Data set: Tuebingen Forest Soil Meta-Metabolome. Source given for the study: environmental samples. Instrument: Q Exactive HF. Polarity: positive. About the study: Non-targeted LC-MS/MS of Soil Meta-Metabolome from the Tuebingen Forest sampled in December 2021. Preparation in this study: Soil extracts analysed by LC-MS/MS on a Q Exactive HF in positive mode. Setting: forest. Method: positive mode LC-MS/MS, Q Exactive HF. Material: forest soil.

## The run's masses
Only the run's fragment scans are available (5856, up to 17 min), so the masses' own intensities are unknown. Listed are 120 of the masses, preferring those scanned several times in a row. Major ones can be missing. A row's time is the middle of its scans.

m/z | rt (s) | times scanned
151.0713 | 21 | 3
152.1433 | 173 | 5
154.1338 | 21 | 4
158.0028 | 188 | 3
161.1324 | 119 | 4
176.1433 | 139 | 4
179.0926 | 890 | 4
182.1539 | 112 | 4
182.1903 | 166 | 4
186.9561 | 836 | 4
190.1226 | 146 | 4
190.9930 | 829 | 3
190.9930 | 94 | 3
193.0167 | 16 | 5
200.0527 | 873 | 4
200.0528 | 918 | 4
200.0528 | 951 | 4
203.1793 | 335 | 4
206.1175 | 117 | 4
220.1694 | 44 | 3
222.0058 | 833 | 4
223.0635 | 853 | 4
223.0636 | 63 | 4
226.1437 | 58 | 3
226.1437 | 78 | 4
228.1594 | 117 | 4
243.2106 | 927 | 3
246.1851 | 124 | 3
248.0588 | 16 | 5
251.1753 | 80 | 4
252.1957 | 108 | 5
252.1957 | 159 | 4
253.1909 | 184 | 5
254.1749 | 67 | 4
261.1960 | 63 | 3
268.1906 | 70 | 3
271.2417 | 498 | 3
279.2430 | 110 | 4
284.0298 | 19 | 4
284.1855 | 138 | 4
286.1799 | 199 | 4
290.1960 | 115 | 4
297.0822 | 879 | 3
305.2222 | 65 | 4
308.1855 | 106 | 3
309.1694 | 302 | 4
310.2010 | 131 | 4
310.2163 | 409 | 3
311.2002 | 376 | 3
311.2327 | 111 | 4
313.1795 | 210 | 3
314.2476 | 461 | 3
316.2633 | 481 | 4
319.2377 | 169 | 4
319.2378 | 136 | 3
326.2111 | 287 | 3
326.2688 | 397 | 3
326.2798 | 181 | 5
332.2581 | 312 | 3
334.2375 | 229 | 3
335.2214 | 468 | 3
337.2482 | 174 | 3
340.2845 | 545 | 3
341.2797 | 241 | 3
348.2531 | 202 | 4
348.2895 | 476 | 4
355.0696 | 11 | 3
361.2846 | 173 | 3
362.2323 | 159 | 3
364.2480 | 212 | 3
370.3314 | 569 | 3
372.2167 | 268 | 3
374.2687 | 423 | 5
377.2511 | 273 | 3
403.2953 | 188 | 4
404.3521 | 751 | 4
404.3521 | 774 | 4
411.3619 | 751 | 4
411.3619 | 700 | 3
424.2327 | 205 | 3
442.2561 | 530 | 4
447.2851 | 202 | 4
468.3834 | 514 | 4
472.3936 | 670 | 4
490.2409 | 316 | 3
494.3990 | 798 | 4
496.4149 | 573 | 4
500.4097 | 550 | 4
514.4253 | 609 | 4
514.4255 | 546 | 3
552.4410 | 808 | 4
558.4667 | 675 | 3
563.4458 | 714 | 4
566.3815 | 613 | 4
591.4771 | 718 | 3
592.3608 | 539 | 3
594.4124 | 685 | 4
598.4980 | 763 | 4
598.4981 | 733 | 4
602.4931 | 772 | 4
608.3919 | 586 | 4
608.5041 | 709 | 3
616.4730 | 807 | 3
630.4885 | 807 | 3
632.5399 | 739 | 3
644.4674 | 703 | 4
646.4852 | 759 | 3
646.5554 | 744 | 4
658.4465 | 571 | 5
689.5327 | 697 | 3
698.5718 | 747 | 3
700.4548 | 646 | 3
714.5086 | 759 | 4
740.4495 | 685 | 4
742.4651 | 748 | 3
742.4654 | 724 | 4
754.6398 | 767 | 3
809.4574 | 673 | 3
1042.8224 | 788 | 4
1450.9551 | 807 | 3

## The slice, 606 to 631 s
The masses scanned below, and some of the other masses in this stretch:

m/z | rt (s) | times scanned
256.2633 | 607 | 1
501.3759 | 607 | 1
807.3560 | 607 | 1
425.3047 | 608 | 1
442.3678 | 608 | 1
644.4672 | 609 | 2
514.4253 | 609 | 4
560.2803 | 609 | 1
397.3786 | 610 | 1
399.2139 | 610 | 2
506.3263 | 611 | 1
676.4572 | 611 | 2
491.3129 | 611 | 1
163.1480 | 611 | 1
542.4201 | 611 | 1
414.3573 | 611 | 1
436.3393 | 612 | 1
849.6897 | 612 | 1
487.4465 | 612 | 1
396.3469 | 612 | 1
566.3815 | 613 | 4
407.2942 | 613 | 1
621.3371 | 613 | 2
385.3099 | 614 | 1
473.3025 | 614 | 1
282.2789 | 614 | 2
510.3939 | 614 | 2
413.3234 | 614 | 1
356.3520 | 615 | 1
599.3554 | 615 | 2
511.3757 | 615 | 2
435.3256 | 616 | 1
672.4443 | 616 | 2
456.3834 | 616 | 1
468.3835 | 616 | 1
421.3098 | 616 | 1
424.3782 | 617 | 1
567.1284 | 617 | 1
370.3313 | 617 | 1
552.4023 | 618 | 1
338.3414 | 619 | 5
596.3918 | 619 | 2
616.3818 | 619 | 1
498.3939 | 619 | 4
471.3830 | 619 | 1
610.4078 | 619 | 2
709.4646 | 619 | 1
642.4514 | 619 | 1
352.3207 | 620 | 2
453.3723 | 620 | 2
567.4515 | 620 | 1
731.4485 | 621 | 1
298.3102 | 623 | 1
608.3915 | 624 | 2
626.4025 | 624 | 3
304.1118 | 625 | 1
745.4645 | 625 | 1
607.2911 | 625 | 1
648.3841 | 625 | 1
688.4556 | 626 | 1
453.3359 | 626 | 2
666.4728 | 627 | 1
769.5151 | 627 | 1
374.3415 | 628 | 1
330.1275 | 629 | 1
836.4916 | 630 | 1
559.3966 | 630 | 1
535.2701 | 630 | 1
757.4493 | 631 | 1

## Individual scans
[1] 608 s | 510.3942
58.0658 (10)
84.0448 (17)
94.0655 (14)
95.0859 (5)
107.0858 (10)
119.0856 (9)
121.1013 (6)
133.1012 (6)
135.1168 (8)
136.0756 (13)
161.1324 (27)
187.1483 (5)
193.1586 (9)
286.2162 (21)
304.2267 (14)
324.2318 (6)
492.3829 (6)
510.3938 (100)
Tentative composition C33H52NO3+.
Assigned peaks: 58.0658 C3H8N+; 84.0448 C4H6NO+; 94.0655 C6H8N+; 95.0859 C7H11+; 107.0858 C8H11+; 119.0856 C9H11+; 136.0756 C8H10NO+; 187.1483 C14H19+; 193.1586 C13H21O+; 286.2162 C19H28NO+; 304.2267 C19H30NO2+; 324.2318 C22H30NO+ loss of C11H22O2; 492.3829 C33H50NO2+ loss of H2O; 510.3938 precursor

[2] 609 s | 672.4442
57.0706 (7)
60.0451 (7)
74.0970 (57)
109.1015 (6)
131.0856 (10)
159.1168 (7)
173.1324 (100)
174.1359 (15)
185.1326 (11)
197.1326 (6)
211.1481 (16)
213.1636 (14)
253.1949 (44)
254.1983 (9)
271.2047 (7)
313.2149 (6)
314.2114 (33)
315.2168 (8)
By mass alone: 109.1015 C8H13+.

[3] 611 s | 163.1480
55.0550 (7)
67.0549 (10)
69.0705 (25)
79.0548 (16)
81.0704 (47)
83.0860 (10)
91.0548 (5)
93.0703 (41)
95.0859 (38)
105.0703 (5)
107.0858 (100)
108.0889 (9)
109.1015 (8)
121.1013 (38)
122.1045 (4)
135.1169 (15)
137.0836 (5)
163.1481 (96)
Composition C12H19+; not identified further.
Assigned peaks: 55.0550 C4H7+ loss of C8H12; 67.0549 C5H7+ loss of C7H12; 69.0705 C5H9+ loss of C7H10; 79.0548 C6H7+ loss of C6H12; 81.0704 C6H9+ loss of C6H10; 83.0860 C6H11+ loss of C6H8; 91.0548 C7H7+ loss of C5H12; 93.0703 C7H9+ loss of C5H10; 95.0859 C7H11+ loss of C5H8; 105.0703 C8H9+ loss of C4H10; 107.0858 C8H11+ loss of C4H8; 109.1015 C8H13+ loss of C4H6; 163.1481 precursor

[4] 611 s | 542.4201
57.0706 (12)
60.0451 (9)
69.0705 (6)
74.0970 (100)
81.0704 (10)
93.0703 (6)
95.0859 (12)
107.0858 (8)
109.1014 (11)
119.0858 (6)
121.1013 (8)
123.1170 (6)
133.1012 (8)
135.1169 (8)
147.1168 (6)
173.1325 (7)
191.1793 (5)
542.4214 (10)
Composition C34H56NO4+; not identified further.
Assigned peaks: 57.0706 C4H9+; 69.0705 C5H9+; 81.0704 C6H9+; 93.0703 C7H9+; 95.0859 C7H11+; 107.0858 C8H11+; 109.1014 C8H13+; 119.0858 C9H11+; 191.1793 C14H23+; 542.4214 precursor

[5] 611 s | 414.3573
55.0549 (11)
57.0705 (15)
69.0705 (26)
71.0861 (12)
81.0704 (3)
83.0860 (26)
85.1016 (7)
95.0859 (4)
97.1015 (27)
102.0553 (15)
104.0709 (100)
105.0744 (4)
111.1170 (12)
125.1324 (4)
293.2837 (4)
Composition C24H48NO4+; not identified further.
Assigned peaks: 55.0549 C4H7+; 57.0705 C4H9+; 69.0705 C5H9+; 71.0861 C5H11+; 83.0860 C6H11+; 85.1016 C6H13+; 97.1015 C7H13+; 102.0553 C4H8NO2+; 104.0709 C4H10NO2+; 111.1170 C8H15+

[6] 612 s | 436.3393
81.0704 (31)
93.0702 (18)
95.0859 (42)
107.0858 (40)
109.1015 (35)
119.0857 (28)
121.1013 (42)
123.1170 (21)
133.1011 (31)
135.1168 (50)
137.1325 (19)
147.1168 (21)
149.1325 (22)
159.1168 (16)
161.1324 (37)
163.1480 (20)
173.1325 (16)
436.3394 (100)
Composition C24H47NNaO4+; not identified further. Another ion of the same compound would help confirm this.
Assigned peaks: 81.0704 C6H9+; 93.0702 C7H9+; 95.0859 C7H11+; 107.0858 C8H11+; 109.1015 C8H13+; 119.0857 C9H11+; 137.1325 C10H17+; 163.1480 C12H19+; 436.3394 precursor

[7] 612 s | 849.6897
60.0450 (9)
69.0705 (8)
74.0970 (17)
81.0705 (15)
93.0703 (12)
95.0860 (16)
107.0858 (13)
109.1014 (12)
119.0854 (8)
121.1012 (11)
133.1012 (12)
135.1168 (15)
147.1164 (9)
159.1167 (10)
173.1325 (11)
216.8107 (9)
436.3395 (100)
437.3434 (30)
Likely formula C24H47NO4 ([2M+Na]+, ion C48H94N2NaO8+). Another ion of the same compound would help confirm this.
Assigned peaks: 60.0450 C2H6NO+; 69.0705 C5H9+; 74.0970 C4H12N+; 81.0705 C6H9+; 93.0703 C7H9+; 95.0860 C7H11+; 107.0858 C8H11+; 109.1014 C8H13+; 119.0854 C9H11+; 436.3395 C24H47NNaO4+

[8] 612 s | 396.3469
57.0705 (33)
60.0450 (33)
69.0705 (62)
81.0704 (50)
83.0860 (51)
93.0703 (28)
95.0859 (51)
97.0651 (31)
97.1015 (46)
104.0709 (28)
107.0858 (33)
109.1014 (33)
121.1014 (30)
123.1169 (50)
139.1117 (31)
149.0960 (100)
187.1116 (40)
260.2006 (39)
Appears at about the same time as scan 7, and together they fit one molecule, C24H47NO4, as [2M+Na]+ there and [M+H-H2O]+ here. That would make the ion C24H46NO3+.
Assigned peaks: 57.0705 C4H9+; 69.0705 C5H9+; 81.0704 C6H9+; 83.0860 C6H11+; 93.0703 C7H9+; 95.0859 C7H11+; 97.0651 C6H9O+; 97.1015 C7H13+; 107.0858 C8H11+; 109.1014 C8H13+; 139.1117 C9H15O+; 149.0960 C10H13O+; 187.1116 C13H15O+

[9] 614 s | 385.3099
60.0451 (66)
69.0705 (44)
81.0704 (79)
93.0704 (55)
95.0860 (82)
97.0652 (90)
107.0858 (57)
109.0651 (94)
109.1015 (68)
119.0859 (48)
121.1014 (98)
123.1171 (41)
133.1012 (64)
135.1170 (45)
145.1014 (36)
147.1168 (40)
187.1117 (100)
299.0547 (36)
Likely formula C26H40O2 ([M+H]+, ion C26H41O2+).
Assigned peaks: 69.0705 C5H9+; 81.0704 C6H9+; 93.0704 C7H9+; 95.0860 C7H11+; 97.0652 C6H9O+; 107.0858 C8H11+; 109.0651 C7H9O+; 109.1015 C8H13+; 119.0859 C9H11+; 187.1117 C13H15O+ loss of C13H26O
Candidates for C26H40O2 [M+H]+, with the chance of each: CC(C=CC(C)(C)O)C1CCC2C3CCC4=CC(=O)CCC4(C)C3CCC12C: 10%; none of these: 90%

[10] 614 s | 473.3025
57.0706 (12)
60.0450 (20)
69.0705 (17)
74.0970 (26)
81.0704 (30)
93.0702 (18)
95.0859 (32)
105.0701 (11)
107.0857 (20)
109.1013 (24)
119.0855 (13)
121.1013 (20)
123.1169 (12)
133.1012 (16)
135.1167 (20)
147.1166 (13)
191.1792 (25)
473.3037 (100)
Composition C30H42NaO3+; not identified further. Another ion of the same compound would help confirm this.
Assigned peaks: 57.0706 C4H9+; 69.0705 C5H9+; 81.0704 C6H9+; 93.0702 C7H9+; 95.0859 C7H11+; 105.0701 C8H9+; 107.0857 C8H11+; 109.1013 C8H13+; 119.0855 C9H11+; 191.1792 C14H23+; 473.3037 precursor

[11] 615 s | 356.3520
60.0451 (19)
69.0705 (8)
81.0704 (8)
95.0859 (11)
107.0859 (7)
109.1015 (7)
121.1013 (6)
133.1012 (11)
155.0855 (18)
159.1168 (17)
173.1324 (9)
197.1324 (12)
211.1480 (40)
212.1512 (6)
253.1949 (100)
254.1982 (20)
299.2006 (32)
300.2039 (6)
Composition C22H46NO2+; not identified further. Another ion of the same compound would help confirm this. Much of the strong signal is not assigned to this ion.

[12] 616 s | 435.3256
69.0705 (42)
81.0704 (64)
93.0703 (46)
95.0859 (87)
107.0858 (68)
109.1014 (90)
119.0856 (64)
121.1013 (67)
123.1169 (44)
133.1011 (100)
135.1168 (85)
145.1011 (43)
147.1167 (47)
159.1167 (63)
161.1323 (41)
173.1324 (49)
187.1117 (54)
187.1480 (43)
Composition C30H43O2+; not identified further. Class: Prenol lipids.
Assigned peaks: 69.0705 C5H9+; 81.0704 C6H9+; 93.0703 C7H9+; 95.0859 C7H11+; 107.0858 C8H11+; 109.1014 C8H13+; 119.0856 C9H11+; 187.1117 C13H15O+; 187.1480 C14H19+

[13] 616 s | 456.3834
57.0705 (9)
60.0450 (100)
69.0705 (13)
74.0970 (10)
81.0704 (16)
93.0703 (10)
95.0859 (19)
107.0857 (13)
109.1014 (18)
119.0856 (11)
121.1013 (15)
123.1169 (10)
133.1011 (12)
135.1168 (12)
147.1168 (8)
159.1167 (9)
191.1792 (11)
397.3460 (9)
Tentative composition C30H50NO2+.
Assigned peaks: 57.0705 C4H9+; 60.0450 C2H6NO+; 69.0705 C5H9+; 74.0970 C4H12N+; 81.0704 C6H9+; 93.0703 C7H9+; 95.0859 C7H11+; 107.0857 C8H11+; 109.1014 C8H13+; 119.0856 C9H11+; 191.1792 C14H23+; 397.3460 C28H45O+ loss of C2H5NO

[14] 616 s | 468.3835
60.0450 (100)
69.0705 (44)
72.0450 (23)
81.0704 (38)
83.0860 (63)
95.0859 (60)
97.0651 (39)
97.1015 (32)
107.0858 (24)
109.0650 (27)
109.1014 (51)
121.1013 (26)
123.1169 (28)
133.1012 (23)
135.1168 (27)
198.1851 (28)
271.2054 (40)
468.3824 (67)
Composition C31H50NO2+; not identified further. Another ion of the same compound would help confirm this.
Assigned peaks: 60.0450 C2H6NO+; 69.0705 C5H9+; 72.0450 C3H6NO+; 81.0704 C6H9+; 83.0860 C6H11+; 95.0859 C7H11+; 97.0651 C6H9O+; 97.1015 C7H13+; 107.0858 C8H11+; 109.0650 C7H9O+; 109.1014 C8H13+; 198.1851 C12H24NO+; 271.2054 C19H27O+ loss of C12H23NO; 468.3824 precursor

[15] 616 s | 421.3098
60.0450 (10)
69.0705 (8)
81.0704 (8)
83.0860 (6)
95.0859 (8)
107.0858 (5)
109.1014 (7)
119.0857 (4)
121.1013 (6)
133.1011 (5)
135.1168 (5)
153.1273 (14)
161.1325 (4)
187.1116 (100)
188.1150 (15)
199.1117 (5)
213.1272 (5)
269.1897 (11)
Composition C29H41O2+; not identified further.
Assigned peaks: 69.0705 C5H9+; 81.0704 C6H9+; 83.0860 C6H11+; 95.0859 C7H11+; 107.0858 C8H11+; 109.1014 C8H13+; 119.0857 C9H11+; 153.1273 C10H17O+; 187.1116 C13H15O+; 199.1117 C14H15O+; 213.1272 C15H17O+; 269.1897 C19H25O+ loss of C10H16O

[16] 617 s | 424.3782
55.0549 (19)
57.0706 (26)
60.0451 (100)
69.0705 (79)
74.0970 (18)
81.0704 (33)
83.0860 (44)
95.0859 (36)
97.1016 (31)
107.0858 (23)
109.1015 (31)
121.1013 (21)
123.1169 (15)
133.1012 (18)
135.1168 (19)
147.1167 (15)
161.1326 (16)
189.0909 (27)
Composition C26H50NO3+; not identified further.
Assigned peaks: 55.0549 C4H7+; 57.0706 C4H9+; 60.0451 C2H6NO+; 69.0705 C5H9+; 74.0970 C4H12N+; 81.0704 C6H9+; 83.0860 C6H11+; 95.0859 C7H11+; 97.1016 C7H13+; 107.0858 C8H11+; 109.1015 C8H13+

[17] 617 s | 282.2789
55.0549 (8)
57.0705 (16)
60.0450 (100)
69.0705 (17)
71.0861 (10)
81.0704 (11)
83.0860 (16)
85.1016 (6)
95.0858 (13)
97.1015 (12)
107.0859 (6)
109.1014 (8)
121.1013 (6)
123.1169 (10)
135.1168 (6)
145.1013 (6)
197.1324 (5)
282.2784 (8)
Composition C18H36NO+; not identified further.
Assigned peaks: 55.0549 C4H7+; 57.0705 C4H9+; 60.0450 C2H6NO+; 69.0705 C5H9+; 71.0861 C5H11+; 81.0704 C6H9+; 83.0860 C6H11+ loss of C12H25NO; 85.1016 C6H13+ loss of C12H23NO; 95.0858 C7H11+ loss of C11H25NO; 97.1015 C7H13+ loss of C11H23NO; 107.0859 C8H11+; 109.1014 C8H13+ loss of C10H23NO; 282.2784 precursor

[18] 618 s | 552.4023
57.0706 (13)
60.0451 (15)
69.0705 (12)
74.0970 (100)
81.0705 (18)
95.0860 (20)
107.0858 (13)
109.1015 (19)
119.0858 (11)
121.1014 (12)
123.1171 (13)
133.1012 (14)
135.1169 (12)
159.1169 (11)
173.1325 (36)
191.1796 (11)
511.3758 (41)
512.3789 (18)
By mass alone: 119.0858 C9H11+, 109.1015 C8H13+, 107.0858 C8H11+, 95.0860 C7H11+.

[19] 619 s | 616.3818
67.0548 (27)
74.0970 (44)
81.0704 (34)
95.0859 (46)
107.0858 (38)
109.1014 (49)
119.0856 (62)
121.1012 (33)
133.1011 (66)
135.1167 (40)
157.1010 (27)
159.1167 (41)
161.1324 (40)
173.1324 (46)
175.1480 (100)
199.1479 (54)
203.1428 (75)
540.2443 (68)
By mass alone: 119.0856 C9H11+, 109.1014 C8H13+, 107.0858 C8H11+, 95.0859 C7H11+, 81.0704 C6H9+, 74.0970 C4H12N+.

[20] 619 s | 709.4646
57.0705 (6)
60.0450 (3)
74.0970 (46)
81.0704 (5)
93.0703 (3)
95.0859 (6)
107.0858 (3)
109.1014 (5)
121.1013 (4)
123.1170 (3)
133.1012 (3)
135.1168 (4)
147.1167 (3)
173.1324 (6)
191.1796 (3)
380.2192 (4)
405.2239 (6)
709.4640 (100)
By mass alone: 109.1014 C8H13+, 107.0858 C8H11+, 95.0859 C7H11+, 93.0703 C7H9+, 81.0704 C6H9+, 74.0970 C4H12N+.

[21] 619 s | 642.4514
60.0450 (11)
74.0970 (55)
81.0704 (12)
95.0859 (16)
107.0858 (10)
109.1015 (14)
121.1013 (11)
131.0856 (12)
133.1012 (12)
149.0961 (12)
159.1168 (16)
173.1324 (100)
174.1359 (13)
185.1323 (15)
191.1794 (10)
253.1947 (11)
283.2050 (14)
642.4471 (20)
By mass alone: 149.0961 C10H13O+, 109.1015 C8H13+, 107.0858 C8H11+, 95.0859 C7H11+, 81.0704 C6H9+.

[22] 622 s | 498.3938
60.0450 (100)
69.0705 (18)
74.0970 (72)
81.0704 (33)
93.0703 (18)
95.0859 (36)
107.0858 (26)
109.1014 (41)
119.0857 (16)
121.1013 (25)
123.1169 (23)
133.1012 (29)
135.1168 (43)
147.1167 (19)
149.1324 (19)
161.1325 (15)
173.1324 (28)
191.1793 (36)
Tentative composition C32H52NO3+. Class: Prenol lipids.
Assigned peaks: 60.0450 C2H6NO+; 69.0705 C5H9+; 74.0970 C4H12N+; 81.0704 C6H9+; 93.0703 C7H9+; 95.0859 C7H11+; 107.0858 C8H11+; 109.1014 C8H13+; 119.0857 C9H11+; 191.1793 C14H23+

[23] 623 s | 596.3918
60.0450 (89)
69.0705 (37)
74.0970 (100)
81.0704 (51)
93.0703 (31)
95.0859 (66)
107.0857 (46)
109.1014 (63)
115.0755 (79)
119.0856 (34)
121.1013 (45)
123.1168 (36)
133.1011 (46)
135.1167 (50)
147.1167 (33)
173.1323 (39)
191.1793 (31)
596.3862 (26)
By mass alone: 119.0856 C9H11+, 115.0755 C6H11O2+, 109.1014 C8H13+, 107.0857 C8H11+, 95.0859 C7H11+, 93.0703 C7H9+, 81.0704 C6H9+, 74.0970 C4H12N+.

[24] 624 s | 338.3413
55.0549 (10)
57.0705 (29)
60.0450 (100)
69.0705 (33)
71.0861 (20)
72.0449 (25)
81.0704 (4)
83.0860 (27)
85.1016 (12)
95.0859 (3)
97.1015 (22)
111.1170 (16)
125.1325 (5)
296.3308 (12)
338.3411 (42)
Likely formula C22H43NO ([M+H]+, ion C22H44NO+).
Assigned peaks: 55.0549 C4H7+; 57.0705 C4H9+; 60.0450 C2H6NO+; 69.0705 C5H9+; 71.0861 C5H11+; 72.0449 C3H6NO+; 83.0860 C6H11+; 85.1016 C6H13+; 97.1015 C7H13+; 111.1170 C8H15+; 125.1325 C9H17+; 296.3308 C20H42N+ loss of C2H2O; 338.3411 precursor
Candidates for C22H43NO [M+H]+, with the chance of each: N-[(E,7R,11R)-3,7,11,15-tetramethylhexadec-2-enyl]acetamide, CC(=O)NCC=C(C)CCCC(C)CCCC(C)CCCC(C)C: 28%; CCCCCCCCC=CCCCCCCCCCCNC(C)=O (in silico): 8%; none of these: 64%

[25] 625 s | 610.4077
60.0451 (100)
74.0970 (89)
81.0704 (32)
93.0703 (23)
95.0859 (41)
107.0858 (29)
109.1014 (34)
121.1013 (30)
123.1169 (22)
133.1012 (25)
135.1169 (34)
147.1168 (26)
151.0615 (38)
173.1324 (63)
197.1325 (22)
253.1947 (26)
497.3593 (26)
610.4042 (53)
By mass alone: 151.0615 C6H7N4O+, 109.1014 C8H13+, 107.0858 C8H11+, 95.0859 C7H11+, 93.0703 C7H9+, 81.0704 C6H9+.

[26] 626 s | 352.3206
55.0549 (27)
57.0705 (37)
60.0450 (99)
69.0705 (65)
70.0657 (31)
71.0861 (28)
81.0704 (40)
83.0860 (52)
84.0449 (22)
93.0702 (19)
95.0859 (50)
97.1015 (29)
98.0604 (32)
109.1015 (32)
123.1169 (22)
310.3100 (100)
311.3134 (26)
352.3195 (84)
Composition C22H42NO2+; not identified further.
Assigned peaks: 55.0549 C4H7+; 57.0705 C4H9+; 60.0450 C2H6NO+; 69.0705 C5H9+; 70.0657 C4H8N+; 71.0861 C5H11+; 81.0704 C6H9+; 83.0860 C6H11+; 84.0449 C4H6NO+; 93.0702 C7H9+; 95.0859 C7H11+; 97.1015 C7H13+; 98.0604 C5H8NO+; 109.1015 C8H13+; 310.3100 C20H40NO+ loss of C2H2O; 352.3195 precursor

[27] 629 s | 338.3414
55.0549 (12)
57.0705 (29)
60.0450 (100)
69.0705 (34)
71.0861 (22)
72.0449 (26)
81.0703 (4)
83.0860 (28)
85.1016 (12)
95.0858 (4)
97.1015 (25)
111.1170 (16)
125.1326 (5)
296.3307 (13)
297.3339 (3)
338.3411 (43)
Likely formula C22H43NO ([M+H]+, ion C22H44NO+).
Assigned peaks: 55.0549 C4H7+; 57.0705 C4H9+; 60.0450 C2H6NO+; 69.0705 C5H9+; 71.0861 C5H11+; 72.0449 C3H6NO+; 81.0703 C6H9+; 83.0860 C6H11+; 85.1016 C6H13+; 95.0858 C7H11+; 97.1015 C7H13+; 111.1170 C8H15+; 125.1326 C9H17+; 296.3307 C20H42N+ loss of C2H2O; 338.3411 precursor
Candidates for C22H43NO [M+H]+, with the chance of each: N-[(E,7R,11R)-3,7,11,15-tetramethylhexadec-2-enyl]acetamide, CC(=O)NCC=C(C)CCCC(C)CCCC(C)CCCC(C)C: 28%; CCCCCCCCC=CCCCCCCCCCCNC(C)=O (in silico): 8%; none of these: 64%

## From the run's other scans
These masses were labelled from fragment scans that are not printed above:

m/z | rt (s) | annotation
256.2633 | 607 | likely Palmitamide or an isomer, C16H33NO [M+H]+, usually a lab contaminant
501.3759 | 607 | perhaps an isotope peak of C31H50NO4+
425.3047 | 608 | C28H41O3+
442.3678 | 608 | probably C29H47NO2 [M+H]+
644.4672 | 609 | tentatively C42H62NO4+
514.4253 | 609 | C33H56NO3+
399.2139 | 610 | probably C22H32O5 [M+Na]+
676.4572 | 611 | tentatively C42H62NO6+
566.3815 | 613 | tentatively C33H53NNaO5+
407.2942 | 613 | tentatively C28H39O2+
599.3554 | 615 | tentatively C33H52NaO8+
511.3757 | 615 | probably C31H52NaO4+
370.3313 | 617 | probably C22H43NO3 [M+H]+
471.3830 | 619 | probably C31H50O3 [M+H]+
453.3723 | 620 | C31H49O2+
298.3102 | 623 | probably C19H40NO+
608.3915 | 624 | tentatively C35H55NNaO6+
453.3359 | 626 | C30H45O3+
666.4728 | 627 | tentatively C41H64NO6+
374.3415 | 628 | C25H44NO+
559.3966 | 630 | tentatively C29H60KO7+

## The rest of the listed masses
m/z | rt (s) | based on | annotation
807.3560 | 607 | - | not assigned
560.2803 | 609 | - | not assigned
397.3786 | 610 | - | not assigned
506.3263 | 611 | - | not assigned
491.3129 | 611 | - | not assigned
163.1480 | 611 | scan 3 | C12H19+
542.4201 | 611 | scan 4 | C34H56NO4+
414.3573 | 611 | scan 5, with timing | probably [M+H]+ of the molecule that gives 849.6897 (C24H47NO4)
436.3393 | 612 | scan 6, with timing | probably [M+Na]+ of the molecule that gives 849.6897 (C24H47NO4)
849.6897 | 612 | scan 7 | probably C24H47NO4 [2M+Na]+
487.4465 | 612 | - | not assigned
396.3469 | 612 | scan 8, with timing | probably [M+H-H2O]+ of the molecule that gives 849.6897 (C24H47NO4)
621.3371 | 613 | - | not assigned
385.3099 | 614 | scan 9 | probably C26H40O2 [M+H]+
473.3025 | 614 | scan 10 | probably C30H42NaO3+
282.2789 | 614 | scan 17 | C18H36NO+
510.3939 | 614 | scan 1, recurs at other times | tentatively C33H52NO3+ (perhaps background, or a peak's tail)
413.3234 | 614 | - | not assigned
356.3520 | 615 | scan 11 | probably C22H46NO2+ (the spectrum may be mixed)
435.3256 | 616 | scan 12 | C30H43O2+
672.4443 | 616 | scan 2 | not assigned
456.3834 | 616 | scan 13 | tentatively C30H50NO2+
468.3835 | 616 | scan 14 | probably C31H50NO2+
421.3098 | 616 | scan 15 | C29H41O2+
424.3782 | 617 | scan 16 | C26H50NO3+
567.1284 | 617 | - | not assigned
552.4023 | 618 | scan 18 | not assigned
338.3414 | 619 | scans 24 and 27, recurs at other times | probably C22H43NO [M+H]+ (perhaps background, or a peak's tail)
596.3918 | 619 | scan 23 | not assigned
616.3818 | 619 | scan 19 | not assigned
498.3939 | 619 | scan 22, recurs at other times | tentatively C32H52NO3+ (perhaps background, or a peak's tail)
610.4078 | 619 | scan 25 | not assigned
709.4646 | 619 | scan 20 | not assigned
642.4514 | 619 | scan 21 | not assigned
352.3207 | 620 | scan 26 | C22H42NO2+
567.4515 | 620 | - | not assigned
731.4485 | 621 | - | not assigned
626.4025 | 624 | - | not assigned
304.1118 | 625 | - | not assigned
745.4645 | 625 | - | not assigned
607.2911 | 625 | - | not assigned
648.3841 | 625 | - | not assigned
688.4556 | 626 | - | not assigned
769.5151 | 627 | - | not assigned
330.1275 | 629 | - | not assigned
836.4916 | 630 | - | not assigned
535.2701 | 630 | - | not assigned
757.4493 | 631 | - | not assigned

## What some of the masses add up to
- At 612 s, 4 masses probably come from one molecule, C24H47NO4: 849.6897 [2M+Na]+, 414.3573 [M+H]+, 436.3393 [M+Na]+ and 396.3469 [M+H-H2O]+.